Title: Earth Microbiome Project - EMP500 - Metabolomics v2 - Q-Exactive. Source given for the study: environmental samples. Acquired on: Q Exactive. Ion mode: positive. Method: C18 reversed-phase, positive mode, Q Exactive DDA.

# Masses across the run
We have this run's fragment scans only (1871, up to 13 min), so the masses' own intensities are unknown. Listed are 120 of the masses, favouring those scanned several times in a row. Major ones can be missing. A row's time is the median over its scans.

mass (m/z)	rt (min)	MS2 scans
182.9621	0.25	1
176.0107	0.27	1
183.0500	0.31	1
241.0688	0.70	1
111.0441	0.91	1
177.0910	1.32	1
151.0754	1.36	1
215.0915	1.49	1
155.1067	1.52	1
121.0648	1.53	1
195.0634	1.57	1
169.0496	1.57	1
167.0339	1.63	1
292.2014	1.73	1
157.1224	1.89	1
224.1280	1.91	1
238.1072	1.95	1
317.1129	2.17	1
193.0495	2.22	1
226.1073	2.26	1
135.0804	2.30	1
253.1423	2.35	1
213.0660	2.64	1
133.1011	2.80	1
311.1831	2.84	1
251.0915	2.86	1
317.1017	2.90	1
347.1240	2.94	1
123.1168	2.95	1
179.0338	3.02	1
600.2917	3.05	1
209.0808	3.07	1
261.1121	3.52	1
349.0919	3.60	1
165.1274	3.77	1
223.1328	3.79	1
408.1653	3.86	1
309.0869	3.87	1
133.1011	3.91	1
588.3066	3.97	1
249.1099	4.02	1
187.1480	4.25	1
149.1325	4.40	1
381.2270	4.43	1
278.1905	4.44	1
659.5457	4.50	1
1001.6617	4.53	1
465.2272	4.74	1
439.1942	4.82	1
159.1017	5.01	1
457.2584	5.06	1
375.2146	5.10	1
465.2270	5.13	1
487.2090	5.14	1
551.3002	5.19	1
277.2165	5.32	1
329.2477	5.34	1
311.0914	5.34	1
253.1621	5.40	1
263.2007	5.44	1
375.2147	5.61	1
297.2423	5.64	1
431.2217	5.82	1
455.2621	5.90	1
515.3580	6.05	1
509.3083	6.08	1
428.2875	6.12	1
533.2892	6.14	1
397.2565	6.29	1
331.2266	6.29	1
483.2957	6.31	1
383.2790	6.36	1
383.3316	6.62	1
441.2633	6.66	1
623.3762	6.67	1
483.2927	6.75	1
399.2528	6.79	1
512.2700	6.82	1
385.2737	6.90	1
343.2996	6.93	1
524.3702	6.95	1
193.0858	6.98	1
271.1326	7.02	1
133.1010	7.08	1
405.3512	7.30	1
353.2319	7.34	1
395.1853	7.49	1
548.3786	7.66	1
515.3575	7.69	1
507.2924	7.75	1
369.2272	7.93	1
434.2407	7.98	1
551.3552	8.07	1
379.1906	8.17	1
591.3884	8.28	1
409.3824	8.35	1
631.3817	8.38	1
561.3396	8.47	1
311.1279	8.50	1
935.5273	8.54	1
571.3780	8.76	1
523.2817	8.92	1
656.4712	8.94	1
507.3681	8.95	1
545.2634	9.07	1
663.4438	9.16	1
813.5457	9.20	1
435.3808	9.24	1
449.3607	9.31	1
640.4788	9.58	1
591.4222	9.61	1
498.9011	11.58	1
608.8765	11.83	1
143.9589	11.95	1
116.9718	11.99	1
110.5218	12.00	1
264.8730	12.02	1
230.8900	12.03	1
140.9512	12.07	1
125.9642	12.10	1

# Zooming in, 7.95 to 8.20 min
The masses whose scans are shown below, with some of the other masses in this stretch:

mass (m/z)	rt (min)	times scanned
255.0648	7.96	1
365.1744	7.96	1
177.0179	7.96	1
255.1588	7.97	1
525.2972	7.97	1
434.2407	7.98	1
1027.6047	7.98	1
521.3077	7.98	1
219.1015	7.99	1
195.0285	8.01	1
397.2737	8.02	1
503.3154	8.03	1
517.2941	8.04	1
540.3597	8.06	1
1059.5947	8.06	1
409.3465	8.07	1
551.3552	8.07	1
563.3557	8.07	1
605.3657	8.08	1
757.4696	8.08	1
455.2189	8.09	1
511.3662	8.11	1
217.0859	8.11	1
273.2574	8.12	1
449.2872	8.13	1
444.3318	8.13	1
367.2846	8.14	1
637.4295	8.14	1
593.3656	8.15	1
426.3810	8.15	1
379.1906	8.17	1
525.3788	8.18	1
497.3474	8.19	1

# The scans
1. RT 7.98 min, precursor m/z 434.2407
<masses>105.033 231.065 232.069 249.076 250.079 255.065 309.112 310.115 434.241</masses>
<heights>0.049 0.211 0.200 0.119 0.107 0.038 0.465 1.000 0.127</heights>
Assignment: Ion formula C28H33O4+; adduct and structure open. What was isolated is the M+1 isotope of that ion.

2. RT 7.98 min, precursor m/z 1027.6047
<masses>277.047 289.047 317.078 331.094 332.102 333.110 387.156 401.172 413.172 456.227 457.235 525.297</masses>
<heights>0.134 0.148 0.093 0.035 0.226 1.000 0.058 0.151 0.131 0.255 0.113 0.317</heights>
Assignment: Ion C66H84NaO8+, likely [2M+Na]+ of C33H42O4; structure open. Another ion of the same compound would help confirm this. Estimated probability 0.76.

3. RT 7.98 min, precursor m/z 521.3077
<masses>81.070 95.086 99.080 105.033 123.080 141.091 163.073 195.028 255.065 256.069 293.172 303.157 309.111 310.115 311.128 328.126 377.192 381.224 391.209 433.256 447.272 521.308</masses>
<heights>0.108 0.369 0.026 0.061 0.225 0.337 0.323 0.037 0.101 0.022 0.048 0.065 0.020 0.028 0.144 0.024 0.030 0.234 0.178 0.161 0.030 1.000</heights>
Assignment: Small ions: 141.091 C8H13O2+, 123.080 C8H11O+, 99.080 C6H11O+, 95.086 C7H11+, 81.070 C6H9+. Tentative formulas, best first: C27H46NaO8+ 0.12. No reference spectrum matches.

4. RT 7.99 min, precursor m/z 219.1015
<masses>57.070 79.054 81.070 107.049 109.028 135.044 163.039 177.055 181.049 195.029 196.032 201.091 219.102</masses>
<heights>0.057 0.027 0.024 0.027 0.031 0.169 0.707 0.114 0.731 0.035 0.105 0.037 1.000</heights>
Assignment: Neutral losses: C3H6 to 177.055, C4H8 to 163.039. Ion formula C13H15O3+; adduct and structure open. Estimated probability 1.00.

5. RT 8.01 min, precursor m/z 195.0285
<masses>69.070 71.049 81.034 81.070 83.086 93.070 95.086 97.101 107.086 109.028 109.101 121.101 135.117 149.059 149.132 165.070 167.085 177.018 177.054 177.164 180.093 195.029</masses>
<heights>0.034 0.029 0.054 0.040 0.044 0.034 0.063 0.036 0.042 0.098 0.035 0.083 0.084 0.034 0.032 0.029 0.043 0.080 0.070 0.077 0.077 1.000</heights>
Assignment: Neutral losses: H2O to 177.018, C3H2O3 to 109.028. Tentative composition C9H7O5+.

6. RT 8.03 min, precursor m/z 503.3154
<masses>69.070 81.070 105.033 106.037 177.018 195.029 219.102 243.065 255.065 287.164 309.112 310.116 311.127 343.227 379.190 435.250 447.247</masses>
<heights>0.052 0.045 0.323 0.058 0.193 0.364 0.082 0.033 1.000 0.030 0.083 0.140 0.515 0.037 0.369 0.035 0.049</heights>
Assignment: Tentative composition C33H43O4+. Estimated probability 0.83.

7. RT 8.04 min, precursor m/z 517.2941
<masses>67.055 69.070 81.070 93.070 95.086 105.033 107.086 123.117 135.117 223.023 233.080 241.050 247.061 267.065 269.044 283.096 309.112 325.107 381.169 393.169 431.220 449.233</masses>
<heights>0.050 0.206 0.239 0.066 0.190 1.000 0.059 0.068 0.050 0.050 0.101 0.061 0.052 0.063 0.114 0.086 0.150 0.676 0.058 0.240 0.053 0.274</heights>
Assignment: Assigned product ions: 449.233 C28H33O5+, 393.169 C24H25O5+, 325.107 C19H17O5+, 105.033 C7H5O+, 81.070 C6H9+, 69.070 C5H9+. Ion C33H41O5+, likely [M+H]+ of C33H40O5; structure open. Estimated probability 0.81.

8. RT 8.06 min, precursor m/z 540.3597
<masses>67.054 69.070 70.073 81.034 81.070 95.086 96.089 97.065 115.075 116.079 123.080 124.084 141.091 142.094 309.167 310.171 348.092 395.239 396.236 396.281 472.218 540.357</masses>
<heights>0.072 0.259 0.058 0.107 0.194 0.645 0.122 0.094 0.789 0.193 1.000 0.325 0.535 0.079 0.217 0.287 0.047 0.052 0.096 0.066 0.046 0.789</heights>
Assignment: Small ions: 141.091 C8H13O2+, 123.080 C8H11O+, 115.075 C6H11O2+, 95.086 C7H11+, 69.070 C5H9+. Formula: undetermined. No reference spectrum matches.

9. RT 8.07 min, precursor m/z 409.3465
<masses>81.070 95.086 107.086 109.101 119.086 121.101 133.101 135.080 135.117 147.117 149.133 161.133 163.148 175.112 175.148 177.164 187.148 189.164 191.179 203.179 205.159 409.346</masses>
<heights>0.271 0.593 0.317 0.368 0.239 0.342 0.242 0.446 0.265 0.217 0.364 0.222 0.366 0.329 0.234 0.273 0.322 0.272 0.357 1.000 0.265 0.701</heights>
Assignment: Assigned product ions: 203.179 C15H23+, 163.148 C12H19+, 149.133 C11H17+, 135.080 C9H11O+, 109.101 C8H13+, 95.086 C7H11+. Ion formula C29H45O+; adduct and structure open. Estimated probability 0.99.

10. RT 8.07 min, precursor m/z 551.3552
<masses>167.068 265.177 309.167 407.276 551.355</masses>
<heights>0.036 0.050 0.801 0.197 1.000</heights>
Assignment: Ion C29H52NaO8+, likely [M+Na]+ of C29H52O8; structure open. Estimated probability 0.96.

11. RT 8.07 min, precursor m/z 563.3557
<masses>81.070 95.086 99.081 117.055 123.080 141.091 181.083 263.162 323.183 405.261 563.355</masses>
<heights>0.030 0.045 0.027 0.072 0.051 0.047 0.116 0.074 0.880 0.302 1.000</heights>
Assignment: Small ions: 141.091 C8H13O2+, 123.080 C8H11O+, 117.055 C5H9O3+, 95.086 C7H11+. Tentative formulas, best first: C30H52NaO8+ 0.25. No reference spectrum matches.

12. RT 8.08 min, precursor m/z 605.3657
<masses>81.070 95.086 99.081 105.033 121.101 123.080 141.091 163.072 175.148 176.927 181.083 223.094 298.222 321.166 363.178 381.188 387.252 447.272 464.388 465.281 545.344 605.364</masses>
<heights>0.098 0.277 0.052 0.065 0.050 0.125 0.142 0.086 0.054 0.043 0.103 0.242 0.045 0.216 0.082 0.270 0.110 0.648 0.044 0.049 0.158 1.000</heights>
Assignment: Neutral losses: C2H4O2 to 545.344. Small ions: 141.091 C8H13O2+, 123.080 C8H11O+, 99.081 C6H11O+, 95.086 C7H11+, 81.070 C6H9+. Tentative formulas, best first: C32H54NaO9+ 0.34. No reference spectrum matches.

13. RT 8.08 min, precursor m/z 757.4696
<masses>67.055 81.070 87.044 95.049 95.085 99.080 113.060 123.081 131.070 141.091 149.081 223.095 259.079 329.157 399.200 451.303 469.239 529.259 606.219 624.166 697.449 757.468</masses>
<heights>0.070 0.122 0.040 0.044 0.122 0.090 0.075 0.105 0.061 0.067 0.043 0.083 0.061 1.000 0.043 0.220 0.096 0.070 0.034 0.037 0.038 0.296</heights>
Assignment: Small ions: 123.081 C8H11O+, 113.060 C6H9O2+, 99.080 C6H11O+, 95.085 C7H11+, 81.070 C6H9+. Formula: undetermined. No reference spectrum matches.

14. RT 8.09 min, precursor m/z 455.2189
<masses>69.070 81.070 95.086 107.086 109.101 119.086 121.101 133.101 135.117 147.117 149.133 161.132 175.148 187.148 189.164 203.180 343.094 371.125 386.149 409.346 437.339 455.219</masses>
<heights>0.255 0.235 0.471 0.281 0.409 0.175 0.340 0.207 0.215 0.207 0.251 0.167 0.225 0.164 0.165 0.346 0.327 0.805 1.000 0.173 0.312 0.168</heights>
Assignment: Tentative composition C28H32NaO4+. Another ion of the same compound would help confirm this. Estimated probability 0.77.

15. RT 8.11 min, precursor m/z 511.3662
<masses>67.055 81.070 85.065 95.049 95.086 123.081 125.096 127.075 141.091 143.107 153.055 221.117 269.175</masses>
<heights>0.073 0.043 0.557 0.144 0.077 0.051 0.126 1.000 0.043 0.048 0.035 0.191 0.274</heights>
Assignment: Small ions: 127.075 C7H11O2+, 125.096 C8H13O+, 95.086 C7H11+, 95.049 C6H7O+, 85.065 C5H9O+. Tentative formulas, best first: C26H55O7S+ 0.41. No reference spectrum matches.

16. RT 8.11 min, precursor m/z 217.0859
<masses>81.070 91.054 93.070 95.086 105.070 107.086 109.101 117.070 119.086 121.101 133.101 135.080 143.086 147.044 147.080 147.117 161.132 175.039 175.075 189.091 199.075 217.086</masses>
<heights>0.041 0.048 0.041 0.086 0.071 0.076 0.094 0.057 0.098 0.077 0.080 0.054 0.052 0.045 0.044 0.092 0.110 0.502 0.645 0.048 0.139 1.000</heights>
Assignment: Ion formula C13H13O3+; adduct and structure open. Estimated probability 0.99.

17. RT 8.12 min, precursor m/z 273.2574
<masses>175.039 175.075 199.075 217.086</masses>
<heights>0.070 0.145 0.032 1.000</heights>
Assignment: Ion formula C20H33+; adduct and structure open. This scan alone may not settle the call. Some main peaks are unassigned, so the spectrum may be mixed.

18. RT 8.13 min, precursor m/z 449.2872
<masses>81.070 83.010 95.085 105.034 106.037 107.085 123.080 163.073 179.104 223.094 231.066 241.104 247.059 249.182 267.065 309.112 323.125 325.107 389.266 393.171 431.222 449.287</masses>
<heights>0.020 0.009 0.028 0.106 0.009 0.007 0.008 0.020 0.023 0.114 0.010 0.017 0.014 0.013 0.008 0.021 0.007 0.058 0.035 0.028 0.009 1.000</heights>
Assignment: Ion C24H42NaO6+, likely [M+Na]+ of C24H42O6; structure open. Estimated probability 0.97.

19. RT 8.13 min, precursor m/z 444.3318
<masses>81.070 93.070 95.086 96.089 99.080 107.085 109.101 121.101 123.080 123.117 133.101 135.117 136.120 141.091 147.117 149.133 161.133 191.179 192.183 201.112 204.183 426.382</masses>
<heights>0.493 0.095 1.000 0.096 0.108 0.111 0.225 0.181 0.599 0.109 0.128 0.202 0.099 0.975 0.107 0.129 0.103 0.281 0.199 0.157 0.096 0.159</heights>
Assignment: Elutes with scan 18, and the two masses fit one molecule, C24H42O6, as [M+Na]+ there and [M+NH4]+ here. The ion is then C24H46NO6+.

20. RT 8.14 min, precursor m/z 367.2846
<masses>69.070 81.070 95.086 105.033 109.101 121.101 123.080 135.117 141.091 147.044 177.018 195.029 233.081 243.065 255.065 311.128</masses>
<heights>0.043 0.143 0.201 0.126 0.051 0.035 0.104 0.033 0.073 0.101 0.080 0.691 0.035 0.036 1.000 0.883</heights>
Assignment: Ion formula C22H39O4+; adduct and structure open. This scan alone may not settle the call. Some main peaks are unassigned, so the spectrum may be mixed.

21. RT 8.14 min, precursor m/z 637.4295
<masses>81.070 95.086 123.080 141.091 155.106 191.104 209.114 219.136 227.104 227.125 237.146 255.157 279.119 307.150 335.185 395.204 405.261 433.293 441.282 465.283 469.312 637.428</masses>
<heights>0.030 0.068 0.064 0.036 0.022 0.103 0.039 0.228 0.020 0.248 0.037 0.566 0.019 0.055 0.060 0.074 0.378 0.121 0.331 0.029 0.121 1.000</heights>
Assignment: Small ions: 141.091 C8H13O2+, 123.080 C8H11O+, 95.086 C7H11+, 81.070 C6H9+. Tentative formulas, best first: C34H62NaO9+ 0.09. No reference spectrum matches.

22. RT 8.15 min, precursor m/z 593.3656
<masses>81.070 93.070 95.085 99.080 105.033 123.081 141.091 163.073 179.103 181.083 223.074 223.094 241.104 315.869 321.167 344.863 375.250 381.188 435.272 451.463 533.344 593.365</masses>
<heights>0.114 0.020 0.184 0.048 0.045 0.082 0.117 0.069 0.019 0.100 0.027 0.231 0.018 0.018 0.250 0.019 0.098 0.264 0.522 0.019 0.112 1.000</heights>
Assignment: Neutral losses: C2H4O2 to 533.344. Tentative composition C31H54NaO9+. Estimated probability 0.55.

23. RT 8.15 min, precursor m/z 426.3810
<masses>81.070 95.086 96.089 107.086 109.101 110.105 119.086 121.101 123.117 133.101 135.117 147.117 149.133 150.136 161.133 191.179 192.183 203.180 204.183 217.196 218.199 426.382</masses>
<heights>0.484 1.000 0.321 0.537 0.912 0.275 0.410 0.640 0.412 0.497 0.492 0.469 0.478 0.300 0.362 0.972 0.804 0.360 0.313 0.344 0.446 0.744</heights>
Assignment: Tentative composition C30H49O+. What was isolated is the M+1 isotope of that ion. Estimated probability 0.88.

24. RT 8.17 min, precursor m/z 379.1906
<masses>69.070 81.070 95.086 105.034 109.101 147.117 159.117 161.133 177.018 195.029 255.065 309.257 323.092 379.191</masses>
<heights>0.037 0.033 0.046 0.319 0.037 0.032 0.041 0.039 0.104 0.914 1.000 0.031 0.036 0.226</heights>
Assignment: Fragments: 255.065 C15H11O4+, 105.034 C7H5O+. Tentative composition C24H27O4+. Estimated probability 0.51.

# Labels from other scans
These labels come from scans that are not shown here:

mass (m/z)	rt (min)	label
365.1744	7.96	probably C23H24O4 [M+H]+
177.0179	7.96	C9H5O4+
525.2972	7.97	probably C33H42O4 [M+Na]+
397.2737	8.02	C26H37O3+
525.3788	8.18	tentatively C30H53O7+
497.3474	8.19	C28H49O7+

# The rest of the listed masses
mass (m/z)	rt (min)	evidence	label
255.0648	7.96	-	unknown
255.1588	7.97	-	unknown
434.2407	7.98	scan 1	perhaps an isotope peak of C28H33O4+
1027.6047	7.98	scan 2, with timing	probably [2M+Na]+ of the molecule that gives 525.2972 (C33H42O4)
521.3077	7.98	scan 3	unknown
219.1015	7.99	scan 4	C13H15O3+
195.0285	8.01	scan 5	tentatively C9H7O5+
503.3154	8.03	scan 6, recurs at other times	tentatively C33H43O4+ (perhaps background, or a peak's tail)
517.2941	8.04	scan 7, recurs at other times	probably C33H40O5 [M+H]+ (perhaps background, or a peak's tail)
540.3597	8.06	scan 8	unknown
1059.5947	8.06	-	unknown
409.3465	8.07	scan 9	C29H45O+
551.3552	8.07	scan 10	probably C29H52O8 [M+Na]+
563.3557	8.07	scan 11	unknown
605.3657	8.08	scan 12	unknown
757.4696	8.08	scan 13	unknown
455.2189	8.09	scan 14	tentatively C28H32NaO4+
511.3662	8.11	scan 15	unknown
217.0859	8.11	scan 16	C13H13O3+
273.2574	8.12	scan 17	probably C20H33+ (the spectrum may be mixed)
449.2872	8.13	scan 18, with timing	probably [M+Na]+ of the molecule that gives 444.3318 (C24H42O6)
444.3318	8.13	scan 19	probably C24H42O6 [M+NH4]+
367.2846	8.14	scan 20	probably C22H39O4+ (the spectrum may be mixed)
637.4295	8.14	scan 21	unknown
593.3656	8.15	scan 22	tentatively C31H54NaO9+
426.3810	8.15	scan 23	perhaps an isotope peak of C30H49O+
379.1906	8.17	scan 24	tentatively C24H27O4+

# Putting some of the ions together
- At 7.97 min, 2 masses probably come from one molecule, C33H42O4: 525.2972 [M+Na]+ and 1027.6047 [2M+Na]+.
- At 8.13 min, 2 masses probably come from one molecule, C24H42O6: 444.3318 [M+NH4]+ and 449.2872 [M+Na]+.